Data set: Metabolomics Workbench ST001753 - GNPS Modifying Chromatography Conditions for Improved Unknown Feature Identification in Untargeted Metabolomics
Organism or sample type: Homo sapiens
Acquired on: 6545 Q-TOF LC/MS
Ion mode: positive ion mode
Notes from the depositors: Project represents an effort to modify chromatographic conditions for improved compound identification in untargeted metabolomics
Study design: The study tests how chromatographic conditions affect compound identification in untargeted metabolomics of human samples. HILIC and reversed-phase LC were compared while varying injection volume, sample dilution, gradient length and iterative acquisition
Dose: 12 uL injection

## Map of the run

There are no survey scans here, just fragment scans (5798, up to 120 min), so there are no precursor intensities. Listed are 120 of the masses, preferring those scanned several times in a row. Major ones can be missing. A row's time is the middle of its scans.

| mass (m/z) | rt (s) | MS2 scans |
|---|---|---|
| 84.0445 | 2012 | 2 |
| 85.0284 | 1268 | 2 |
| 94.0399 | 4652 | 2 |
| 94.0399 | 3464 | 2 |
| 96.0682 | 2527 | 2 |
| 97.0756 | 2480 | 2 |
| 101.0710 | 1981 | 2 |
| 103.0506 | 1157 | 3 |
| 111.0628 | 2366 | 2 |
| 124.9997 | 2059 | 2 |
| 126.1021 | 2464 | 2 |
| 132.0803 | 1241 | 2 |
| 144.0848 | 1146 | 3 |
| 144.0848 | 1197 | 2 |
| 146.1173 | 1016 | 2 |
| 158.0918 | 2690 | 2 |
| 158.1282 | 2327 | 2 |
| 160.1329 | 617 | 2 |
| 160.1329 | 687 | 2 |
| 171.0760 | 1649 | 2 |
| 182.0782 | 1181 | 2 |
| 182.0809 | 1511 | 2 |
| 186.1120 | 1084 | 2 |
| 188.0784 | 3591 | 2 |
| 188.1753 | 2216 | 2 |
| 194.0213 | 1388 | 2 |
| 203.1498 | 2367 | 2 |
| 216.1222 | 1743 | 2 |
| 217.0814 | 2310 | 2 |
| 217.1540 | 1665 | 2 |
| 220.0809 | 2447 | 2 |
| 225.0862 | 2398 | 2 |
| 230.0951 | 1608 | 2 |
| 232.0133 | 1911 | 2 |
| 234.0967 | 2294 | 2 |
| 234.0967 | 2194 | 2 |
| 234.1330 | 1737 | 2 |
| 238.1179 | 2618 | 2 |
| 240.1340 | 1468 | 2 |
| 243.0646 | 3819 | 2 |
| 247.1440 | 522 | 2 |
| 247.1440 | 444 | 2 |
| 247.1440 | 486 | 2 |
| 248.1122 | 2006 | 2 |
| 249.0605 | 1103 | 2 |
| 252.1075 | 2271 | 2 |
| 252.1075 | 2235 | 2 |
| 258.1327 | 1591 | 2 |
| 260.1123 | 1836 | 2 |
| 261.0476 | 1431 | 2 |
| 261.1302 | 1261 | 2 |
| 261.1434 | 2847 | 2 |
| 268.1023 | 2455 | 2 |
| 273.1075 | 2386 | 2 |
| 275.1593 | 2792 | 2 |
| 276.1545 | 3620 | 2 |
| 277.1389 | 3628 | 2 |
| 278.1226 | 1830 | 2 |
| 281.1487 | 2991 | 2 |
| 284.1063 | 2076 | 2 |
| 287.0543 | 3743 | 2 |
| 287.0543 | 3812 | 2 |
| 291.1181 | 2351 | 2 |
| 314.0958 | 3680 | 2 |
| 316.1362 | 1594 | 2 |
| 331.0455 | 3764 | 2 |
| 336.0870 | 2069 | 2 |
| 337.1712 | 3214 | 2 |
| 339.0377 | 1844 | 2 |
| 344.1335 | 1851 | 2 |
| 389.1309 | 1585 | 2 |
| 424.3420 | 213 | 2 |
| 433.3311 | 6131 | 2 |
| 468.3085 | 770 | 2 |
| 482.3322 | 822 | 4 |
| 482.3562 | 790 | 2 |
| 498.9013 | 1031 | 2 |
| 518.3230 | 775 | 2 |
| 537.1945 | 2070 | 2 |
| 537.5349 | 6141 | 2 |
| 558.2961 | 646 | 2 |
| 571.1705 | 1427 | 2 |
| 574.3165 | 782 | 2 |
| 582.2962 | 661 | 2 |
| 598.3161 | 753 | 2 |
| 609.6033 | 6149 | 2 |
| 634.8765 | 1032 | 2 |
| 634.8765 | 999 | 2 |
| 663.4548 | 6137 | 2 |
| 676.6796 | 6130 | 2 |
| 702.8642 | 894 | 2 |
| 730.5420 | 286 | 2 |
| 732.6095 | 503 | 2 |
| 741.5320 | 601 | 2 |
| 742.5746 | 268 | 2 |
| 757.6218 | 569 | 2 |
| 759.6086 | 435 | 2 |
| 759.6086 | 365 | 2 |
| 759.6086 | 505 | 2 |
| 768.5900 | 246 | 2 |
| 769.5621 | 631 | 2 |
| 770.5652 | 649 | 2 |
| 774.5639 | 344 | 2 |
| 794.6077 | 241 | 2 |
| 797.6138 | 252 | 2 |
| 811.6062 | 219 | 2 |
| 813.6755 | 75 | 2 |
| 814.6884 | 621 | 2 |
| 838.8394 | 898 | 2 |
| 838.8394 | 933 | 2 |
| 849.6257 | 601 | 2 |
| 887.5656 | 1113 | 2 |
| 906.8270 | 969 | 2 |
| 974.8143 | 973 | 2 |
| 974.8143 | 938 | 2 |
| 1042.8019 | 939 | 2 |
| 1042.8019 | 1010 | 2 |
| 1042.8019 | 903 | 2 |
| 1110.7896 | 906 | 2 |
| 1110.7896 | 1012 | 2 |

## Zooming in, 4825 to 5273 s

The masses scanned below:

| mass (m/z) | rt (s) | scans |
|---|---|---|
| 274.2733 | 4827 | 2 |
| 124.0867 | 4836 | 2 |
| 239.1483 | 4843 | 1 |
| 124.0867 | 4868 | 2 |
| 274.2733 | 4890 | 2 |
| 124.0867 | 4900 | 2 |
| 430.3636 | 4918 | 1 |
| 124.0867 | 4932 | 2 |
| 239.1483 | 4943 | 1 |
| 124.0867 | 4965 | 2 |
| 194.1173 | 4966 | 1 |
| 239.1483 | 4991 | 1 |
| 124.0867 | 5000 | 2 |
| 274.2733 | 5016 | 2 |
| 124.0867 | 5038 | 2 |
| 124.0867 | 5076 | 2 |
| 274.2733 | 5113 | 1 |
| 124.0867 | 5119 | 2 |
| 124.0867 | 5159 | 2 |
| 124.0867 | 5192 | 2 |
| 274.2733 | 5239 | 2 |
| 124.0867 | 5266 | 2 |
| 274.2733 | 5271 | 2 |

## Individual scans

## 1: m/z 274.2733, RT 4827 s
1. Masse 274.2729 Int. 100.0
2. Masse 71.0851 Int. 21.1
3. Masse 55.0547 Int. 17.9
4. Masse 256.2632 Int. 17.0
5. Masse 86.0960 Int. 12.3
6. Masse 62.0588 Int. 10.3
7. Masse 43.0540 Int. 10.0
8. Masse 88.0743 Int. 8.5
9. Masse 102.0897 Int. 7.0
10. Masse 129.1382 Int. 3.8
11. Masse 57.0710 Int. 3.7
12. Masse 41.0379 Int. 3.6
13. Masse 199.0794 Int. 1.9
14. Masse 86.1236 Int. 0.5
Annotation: Ion C16H36NO2+, likely [M+H]+ of C16H35NO2; structure open. Confidence 0.92.
Peak formulas, by exact mass: 41.0379 = C3H5+; 43.0540 = C3H7+; 55.0547 = C4H7+; 71.0851 = C5H11+; 86.0960 = C5H12N+; 256.2632 = C16H34NO+; 274.2729 = C16H36NO2+ (precursor)

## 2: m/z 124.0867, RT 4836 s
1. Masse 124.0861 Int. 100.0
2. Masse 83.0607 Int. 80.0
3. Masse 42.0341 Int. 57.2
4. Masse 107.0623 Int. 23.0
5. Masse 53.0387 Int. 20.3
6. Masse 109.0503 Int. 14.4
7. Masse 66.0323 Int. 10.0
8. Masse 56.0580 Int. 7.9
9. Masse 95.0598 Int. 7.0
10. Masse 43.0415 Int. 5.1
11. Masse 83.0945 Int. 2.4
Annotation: Ion formula C6H10N3+; adduct and structure open. Confidence 1.00.
Peak formulas, by exact mass: 42.0341 = C2H4N+; 53.0387 = C4H5+; 83.0607 = C4H7N2+; 95.0598 = C5H7N2+; 124.0861 = C6H10N3+ (precursor)

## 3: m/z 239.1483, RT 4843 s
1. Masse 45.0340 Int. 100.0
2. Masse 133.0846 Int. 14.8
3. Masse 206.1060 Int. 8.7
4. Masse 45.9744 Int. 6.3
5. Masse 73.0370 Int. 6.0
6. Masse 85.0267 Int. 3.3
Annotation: Likely pentaethylene glycol, OCCOCCOCCOCCOCCO (C10H22O6, [M+H]+). This scan alone may not settle the call. Confidence 0.72.
Peak formulas, by exact mass: 45.0340 = C2H5O+
Candidates for C10H22O6 [M+H]+, with the chance of each: pentaethylene glycol, OCCOCCOCCOCCOCCO (0.72); something else (0.28)

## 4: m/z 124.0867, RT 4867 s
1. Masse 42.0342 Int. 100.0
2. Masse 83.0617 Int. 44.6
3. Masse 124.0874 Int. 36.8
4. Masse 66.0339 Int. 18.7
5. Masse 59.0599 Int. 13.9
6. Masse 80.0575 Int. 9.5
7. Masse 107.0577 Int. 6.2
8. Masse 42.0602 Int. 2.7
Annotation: Ion formula C6H10N3+; adduct and structure open. Confidence 1.00.
Peak formulas, by exact mass: 42.0342 = C2H4N+; 59.0599 = C2H7N2+; 66.0339 = C4H4N+; 124.0874 = C6H10N3+ (precursor)

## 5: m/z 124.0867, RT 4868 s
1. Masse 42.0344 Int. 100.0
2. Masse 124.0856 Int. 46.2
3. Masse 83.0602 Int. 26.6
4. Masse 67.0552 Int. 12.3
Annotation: Ion C6H10N3+, likely [M+H]+ of C6H9N3; structure open. Confidence 0.99.
Peak formulas, by exact mass: 42.0344 = C2H4N+; 67.0552 = C5H7+; 83.0602 = C4H7N2+; 124.0856 = C6H10N3+ (precursor)
Candidates for C6H9N3 [M+H]+, with the chance of each: 3,3'-Iminobispropanenitrile, N#CCCNCCC#N (0.48); 2,5-dimethylpyrimidin-4-amine, Cc1ncc(C)c(N)n1 (0.31); something else (0.21)

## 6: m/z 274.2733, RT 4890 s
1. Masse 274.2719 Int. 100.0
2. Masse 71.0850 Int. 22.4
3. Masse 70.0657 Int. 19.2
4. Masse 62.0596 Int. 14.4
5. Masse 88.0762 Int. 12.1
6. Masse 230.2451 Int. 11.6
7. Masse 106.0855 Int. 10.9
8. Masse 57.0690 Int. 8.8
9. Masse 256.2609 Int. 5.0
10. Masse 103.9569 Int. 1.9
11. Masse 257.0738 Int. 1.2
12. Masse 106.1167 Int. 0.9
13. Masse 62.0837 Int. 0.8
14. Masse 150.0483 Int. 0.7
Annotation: Ion formula C16H36NO2+; adduct and structure open. Confidence 0.99.
Peak formulas, by exact mass: 57.0690 = C4H9+; 71.0850 = C5H11+; 274.2719 = C16H36NO2+ (precursor)

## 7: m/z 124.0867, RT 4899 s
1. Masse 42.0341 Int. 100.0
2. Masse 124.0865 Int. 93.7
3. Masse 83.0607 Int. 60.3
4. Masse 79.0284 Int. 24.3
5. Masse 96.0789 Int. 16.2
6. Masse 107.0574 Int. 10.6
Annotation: Ion formula C6H10N3+; adduct and structure open. Confidence 1.00.
Peak formulas, by exact mass: 42.0341 = C2H4N+; 79.0284 = C4H3N2+; 83.0607 = C4H7N2+; 124.0865 = C6H10N3+ (precursor)

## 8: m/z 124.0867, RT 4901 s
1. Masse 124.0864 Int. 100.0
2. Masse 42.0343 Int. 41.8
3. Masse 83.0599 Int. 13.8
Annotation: Ion formula C6H10N3+; adduct and structure open. Confidence 0.98.
Peak formulas, by exact mass: 42.0343 = C2H4N+; 83.0599 = C4H7N2+; 124.0864 = C6H10N3+ (precursor)

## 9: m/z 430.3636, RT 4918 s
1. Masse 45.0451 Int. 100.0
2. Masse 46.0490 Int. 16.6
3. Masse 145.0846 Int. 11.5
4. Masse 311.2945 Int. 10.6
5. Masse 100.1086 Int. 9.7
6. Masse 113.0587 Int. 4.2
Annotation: Ranked ion formulas (unconfirmed): C23H48N3O4+ 0.41. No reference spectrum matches.

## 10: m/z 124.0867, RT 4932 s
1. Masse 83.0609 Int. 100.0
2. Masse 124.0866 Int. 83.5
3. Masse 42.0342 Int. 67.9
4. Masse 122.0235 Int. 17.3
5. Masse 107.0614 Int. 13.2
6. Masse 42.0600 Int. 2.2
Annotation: Ion formula C6H10N3+; adduct and structure open. Confidence 1.00.
Peak formulas, by exact mass: 42.0342 = C2H4N+; 83.0609 = C4H7N2+; 124.0866 = C6H10N3+ (precursor)

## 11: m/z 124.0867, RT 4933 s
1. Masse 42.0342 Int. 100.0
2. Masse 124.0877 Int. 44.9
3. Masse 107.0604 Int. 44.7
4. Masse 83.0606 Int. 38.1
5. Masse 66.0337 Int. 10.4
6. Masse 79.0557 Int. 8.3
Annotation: Ion formula C6H10N3+; adduct and structure open. Confidence 1.00.
Peak formulas, by exact mass: 42.0342 = C2H4N+; 66.0337 = C4H4N+; 83.0606 = C4H7N2+; 107.0604 = C6H7N2+; 124.0877 = C6H10N3+ (precursor)

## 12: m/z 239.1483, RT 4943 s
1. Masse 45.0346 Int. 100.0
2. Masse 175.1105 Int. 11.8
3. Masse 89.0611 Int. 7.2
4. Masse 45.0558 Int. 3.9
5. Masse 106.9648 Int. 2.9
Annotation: Best ion formula, uncertain: C10H23O6+. This scan alone may not settle the call.

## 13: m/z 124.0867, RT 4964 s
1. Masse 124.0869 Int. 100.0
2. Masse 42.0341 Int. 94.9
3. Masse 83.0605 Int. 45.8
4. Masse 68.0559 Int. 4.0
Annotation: Ion formula C6H10N3+; adduct and structure open. Confidence 0.98.
Peak formulas, by exact mass: 42.0341 = C2H4N+; 83.0605 = C4H7N2+; 124.0869 = C6H10N3+ (precursor)

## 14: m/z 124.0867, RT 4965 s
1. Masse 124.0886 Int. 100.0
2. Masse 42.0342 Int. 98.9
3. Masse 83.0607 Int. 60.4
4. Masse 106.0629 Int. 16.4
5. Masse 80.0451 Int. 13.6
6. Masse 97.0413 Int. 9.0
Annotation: Ranked ion formulas (unconfirmed): C6H10N3+ 0.51. Assuming C6H10N3+: assigned product ions: 83.0607 C4H7N2+, 42.0342 C2H4N+. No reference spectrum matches.

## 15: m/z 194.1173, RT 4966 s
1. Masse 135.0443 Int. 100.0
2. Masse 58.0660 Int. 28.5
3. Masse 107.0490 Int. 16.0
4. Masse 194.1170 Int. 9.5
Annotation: Tentatively (4-carboxyphenyl)methyl-trimethylazanium, C[N+](C)(C)Cc1ccc(C(=O)O)cc1 (C11H16NO2, [M]+). Confidence 0.58.
Peak formulas, by exact mass: 58.0660 = C3H8N+; 107.0490 = C7H7O+; 135.0443 = C8H7O2+; 194.1170 = C11H16NO2+ (precursor)
Candidates for C11H16NO2 [M]+, with the chance of each: (4-carboxyphenyl)methyl-trimethylazanium, C[N+](C)(C)Cc1ccc(C(=O)O)cc1 (0.58); (3-carboxyphenyl)methyl-trimethylazanium, C[N+](C)(C)Cc1cccc(C(=O)O)c1 (0.06); something else (0.36)

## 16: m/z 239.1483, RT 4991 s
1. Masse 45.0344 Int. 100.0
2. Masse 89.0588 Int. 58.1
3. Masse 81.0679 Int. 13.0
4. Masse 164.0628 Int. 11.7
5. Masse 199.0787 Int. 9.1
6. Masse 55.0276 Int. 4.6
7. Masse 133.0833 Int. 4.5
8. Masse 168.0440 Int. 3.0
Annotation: Likely pentaethylene glycol, OCCOCCOCCOCCOCCO or a close isomer (C10H22O6, [M+H]+). Confidence 0.78.
Peak formulas, by exact mass: 45.0344 = C2H5O+; 89.0588 = C4H9O2+
Candidates for C10H22O6 [M+H]+, with the chance of each: pentaethylene glycol, OCCOCCOCCOCCOCCO (0.32); something else (0.68)

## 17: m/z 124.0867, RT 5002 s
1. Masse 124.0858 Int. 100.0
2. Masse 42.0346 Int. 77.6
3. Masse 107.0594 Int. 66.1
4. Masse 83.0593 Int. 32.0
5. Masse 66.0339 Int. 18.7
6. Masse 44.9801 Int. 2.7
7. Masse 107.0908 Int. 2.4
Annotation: Ion formula C6H10N3+; adduct and structure open. Confidence 1.00.
Peak formulas, by exact mass: 42.0346 = C2H4N+; 66.0339 = C4H4N+; 83.0593 = C4H7N2+; 107.0594 = C6H7N2+; 124.0858 = C6H10N3+ (precursor)

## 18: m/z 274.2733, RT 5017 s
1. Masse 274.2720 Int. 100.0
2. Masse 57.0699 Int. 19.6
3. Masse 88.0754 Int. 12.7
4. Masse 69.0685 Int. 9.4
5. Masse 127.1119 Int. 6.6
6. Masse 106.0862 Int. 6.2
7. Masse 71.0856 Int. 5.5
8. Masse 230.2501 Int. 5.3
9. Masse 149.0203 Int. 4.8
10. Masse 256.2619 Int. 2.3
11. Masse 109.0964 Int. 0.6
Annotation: Ion formula C16H36NO2+; adduct and structure open. Confidence 1.00.
Peak formulas, by exact mass: 57.0699 = C4H9+; 71.0856 = C5H11+; 127.1119 = C8H15O+; 256.2619 = C16H34NO+; 274.2720 = C16H36NO2+ (precursor)

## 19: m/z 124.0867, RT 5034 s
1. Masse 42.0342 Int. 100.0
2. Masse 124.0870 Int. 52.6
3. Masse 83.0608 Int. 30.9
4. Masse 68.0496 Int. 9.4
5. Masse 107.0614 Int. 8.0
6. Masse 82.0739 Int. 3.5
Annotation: Ion formula C6H10N3+; adduct and structure open. Confidence 1.00.
Peak formulas, by exact mass: 42.0342 = C2H4N+; 68.0496 = C4H6N+; 83.0608 = C4H7N2+; 107.0614 = C6H7N2+; 124.0870 = C6H10N3+ (precursor)

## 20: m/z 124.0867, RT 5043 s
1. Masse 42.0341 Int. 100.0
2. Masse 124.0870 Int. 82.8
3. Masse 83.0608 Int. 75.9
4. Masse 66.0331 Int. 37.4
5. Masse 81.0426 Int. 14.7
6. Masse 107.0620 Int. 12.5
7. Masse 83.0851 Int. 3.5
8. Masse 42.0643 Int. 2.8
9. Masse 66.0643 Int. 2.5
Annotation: Ion formula C6H10N3+; adduct and structure open. Confidence 1.00.
Peak formulas, by exact mass: 42.0341 = C2H4N+; 66.0331 = C4H4N+; 83.0608 = C4H7N2+; 124.0870 = C6H10N3+ (precursor)

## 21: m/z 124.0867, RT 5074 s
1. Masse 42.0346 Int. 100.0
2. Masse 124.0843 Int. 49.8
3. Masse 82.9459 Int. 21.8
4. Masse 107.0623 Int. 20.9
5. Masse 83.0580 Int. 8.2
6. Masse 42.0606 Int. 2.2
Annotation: Ion C6H10N3+, likely [M+H]+ of C6H9N3; structure open. Confidence 0.93.
Peak formulas, by exact mass: 42.0346 = C2H4N+
Candidates for C6H9N3 [M+H]+, with the chance of each: benzene-1,3,5-triamine, Nc1cc(N)cc(N)c1 (0.34); benzene-1,2,4-triamine, Nc1ccc(N)c(N)c1 (0.08); 2-amino-4,6-dimethylpyrimidine, Cc1cc(C)nc(N)n1 (0.05); something else (0.53)

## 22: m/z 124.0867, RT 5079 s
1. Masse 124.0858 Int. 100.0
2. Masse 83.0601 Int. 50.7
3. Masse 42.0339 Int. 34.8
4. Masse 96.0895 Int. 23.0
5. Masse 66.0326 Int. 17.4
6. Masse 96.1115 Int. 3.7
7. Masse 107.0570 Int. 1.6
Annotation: Ion formula C6H10N3+; adduct and structure open. Confidence 1.00.
Peak formulas, by exact mass: 42.0339 = C2H4N+; 83.0601 = C4H7N2+; 124.0858 = C6H10N3+ (precursor)

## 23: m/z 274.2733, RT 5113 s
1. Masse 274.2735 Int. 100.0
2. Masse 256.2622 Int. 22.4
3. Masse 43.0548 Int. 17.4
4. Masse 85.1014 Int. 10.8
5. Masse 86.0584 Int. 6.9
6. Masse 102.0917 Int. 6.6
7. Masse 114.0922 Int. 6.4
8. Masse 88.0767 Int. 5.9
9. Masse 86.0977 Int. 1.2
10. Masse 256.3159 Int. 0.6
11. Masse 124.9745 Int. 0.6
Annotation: Ion formula C16H36NO2+; adduct and structure open. Confidence 1.00.
Peak formulas, by exact mass: 43.0548 = C3H7+; 85.1014 = C6H13+; 256.2622 = C16H34NO+; 274.2735 = C16H36NO2+ (precursor)

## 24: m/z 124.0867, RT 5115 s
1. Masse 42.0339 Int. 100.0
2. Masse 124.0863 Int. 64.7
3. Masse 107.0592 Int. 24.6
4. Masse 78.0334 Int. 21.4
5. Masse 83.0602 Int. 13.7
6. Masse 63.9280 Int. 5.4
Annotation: Ion formula C6H10N3+; adduct and structure open. Confidence 1.00.
Peak formulas, by exact mass: 42.0339 = C2H4N+; 78.0334 = C5H4N+; 83.0602 = C4H7N2+; 107.0592 = C6H7N2+; 124.0863 = C6H10N3+ (precursor)

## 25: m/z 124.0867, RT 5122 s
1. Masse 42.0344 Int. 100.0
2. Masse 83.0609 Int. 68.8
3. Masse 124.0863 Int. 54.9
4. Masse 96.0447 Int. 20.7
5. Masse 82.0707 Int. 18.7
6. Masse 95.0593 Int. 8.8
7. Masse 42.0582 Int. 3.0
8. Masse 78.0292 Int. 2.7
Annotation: Ion formula C6H10N3+; adduct and structure open. Confidence 0.98.
Peak formulas, by exact mass: 42.0344 = C2H4N+; 83.0609 = C4H7N2+; 95.0593 = C5H7N2+; 124.0863 = C6H10N3+ (precursor)

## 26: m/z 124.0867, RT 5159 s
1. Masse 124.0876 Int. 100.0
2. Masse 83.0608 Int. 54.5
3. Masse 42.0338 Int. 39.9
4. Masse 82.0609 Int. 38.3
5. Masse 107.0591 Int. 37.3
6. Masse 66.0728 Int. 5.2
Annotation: Ion formula C6H10N3+; adduct and structure open. Confidence 1.00.
Peak formulas, by exact mass: 42.0338 = C2H4N+; 83.0608 = C4H7N2+; 124.0876 = C6H10N3+ (precursor)

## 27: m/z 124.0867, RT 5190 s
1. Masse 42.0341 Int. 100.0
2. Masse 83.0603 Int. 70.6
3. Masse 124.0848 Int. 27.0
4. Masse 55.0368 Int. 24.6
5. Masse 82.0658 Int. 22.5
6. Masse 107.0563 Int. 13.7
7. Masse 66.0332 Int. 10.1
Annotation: Ion formula C6H10N3+; adduct and structure open. Confidence 1.00.
Peak formulas, by exact mass: 42.0341 = C2H4N+; 66.0332 = C4H4N+; 82.0658 = C5H8N+; 83.0603 = C4H7N2+

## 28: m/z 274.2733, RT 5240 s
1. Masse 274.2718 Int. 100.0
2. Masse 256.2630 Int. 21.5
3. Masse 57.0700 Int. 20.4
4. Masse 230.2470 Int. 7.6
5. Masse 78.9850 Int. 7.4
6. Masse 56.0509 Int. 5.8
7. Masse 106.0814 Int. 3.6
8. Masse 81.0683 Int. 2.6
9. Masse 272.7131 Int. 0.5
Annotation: Lauryldiethanolamine, CCCCCCCCCCCCN(CCO)CCO or a close isomer (C16H35NO2, [M+H]+). Confidence 0.97. Likely class: Organonitrogen compounds.
Peak formulas, by exact mass: 57.0700 = C4H9+; 230.2470 = C14H32NO+; 256.2630 = C16H34NO+; 274.2718 = C16H36NO2+ (precursor)

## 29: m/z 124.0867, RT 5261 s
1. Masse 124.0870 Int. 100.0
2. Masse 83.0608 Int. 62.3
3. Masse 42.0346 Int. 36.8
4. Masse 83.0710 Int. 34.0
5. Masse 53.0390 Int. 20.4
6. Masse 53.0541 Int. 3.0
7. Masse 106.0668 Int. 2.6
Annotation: Ion formula C6H10N3+; adduct and structure open. Confidence 1.00.
Peak formulas, by exact mass: 42.0346 = C2H4N+; 53.0390 = C4H5+; 83.0608 = C4H7N2+; 124.0870 = C6H10N3+ (precursor)

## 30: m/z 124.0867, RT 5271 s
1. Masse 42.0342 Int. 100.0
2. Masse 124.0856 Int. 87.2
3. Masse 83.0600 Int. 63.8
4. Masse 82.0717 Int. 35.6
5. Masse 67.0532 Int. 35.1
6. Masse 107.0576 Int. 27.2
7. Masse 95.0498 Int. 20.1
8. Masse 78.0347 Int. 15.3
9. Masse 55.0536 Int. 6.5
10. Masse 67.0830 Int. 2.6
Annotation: Ion formula C6H10N3+; adduct and structure open. Confidence 1.00.
Peak formulas, by exact mass: 42.0342 = C2H4N+; 55.0536 = C4H7+; 67.0532 = C5H7+; 78.0347 = C5H4N+; 83.0600 = C4H7N2+; 124.0856 = C6H10N3+ (precursor)

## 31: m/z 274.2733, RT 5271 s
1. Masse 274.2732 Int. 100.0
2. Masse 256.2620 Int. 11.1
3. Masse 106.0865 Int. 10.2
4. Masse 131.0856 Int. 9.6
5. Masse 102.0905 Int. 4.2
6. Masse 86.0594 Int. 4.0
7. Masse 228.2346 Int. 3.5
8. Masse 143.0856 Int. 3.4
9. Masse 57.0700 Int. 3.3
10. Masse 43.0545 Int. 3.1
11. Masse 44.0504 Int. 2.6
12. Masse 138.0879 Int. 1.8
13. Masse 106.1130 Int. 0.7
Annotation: Ion formula C16H36NO2+; adduct and structure open. Confidence 1.00.
Peak formulas, by exact mass: 43.0545 = C3H7+; 57.0700 = C4H9+; 256.2620 = C16H34NO+; 274.2732 = C16H36NO2+ (precursor)

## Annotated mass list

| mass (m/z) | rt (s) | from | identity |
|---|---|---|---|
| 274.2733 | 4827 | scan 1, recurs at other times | probably C16H35NO2 [M+H]+ (perhaps background, or a peak's tail) |
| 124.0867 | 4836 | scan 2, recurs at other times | C6H10N3+ (perhaps background, or a peak's tail) |
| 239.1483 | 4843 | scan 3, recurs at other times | likely pentaethylene glycol, C10H22O6 [M+H]+, usually a lab contaminant (perhaps background, or a peak's tail) |
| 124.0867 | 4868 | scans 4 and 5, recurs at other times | probably C6H9N3 [M+H]+ (perhaps background, or a peak's tail) |
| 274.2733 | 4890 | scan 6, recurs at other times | C16H36NO2+ (perhaps background, or a peak's tail) |
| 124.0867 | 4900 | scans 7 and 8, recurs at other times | C6H10N3+ (perhaps background, or a peak's tail) |
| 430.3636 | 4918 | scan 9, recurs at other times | not assigned (perhaps background, or a peak's tail) |
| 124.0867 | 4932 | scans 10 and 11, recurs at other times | C6H10N3+ (perhaps background, or a peak's tail) |
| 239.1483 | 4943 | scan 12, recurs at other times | tentatively C10H23O6+ (perhaps background, or a peak's tail) |
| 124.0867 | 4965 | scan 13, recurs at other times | C6H10N3+ (perhaps background, or a peak's tail) |
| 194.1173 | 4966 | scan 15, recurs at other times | tentatively (4-carboxyphenyl)methyl-trimethylazanium, C11H16NO2 [M]+, usually a lab contaminant (perhaps background, or a peak's tail) |
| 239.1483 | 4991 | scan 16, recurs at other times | likely pentaethylene glycol or an isomer, C10H22O6 [M+H]+, usually a lab contaminant (perhaps background, or a peak's tail) |
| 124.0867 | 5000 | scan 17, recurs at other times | C6H10N3+ (perhaps background, or a peak's tail) |
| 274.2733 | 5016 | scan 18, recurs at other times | C16H36NO2+ (perhaps background, or a peak's tail) |
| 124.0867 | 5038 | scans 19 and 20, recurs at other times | C6H10N3+ (perhaps background, or a peak's tail) |
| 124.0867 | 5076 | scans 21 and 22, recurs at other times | probably C6H9N3 [M+H]+ (perhaps background, or a peak's tail) |
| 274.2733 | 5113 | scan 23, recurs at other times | C16H36NO2+ (perhaps background, or a peak's tail) |
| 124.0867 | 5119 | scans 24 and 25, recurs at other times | C6H10N3+ (perhaps background, or a peak's tail) |
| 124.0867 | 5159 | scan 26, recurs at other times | C6H10N3+ (perhaps background, or a peak's tail) |
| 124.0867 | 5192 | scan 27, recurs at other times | C6H10N3+ (perhaps background, or a peak's tail) |
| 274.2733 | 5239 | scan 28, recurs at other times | Lauryldiethanolamine or an isomer, C16H35NO2 [M+H]+, usually a lab contaminant (perhaps background, or a peak's tail) |
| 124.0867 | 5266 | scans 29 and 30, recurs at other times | C6H10N3+ (perhaps background, or a peak's tail) |
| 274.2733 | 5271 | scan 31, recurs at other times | C16H36NO2+ (perhaps background, or a peak's tail) |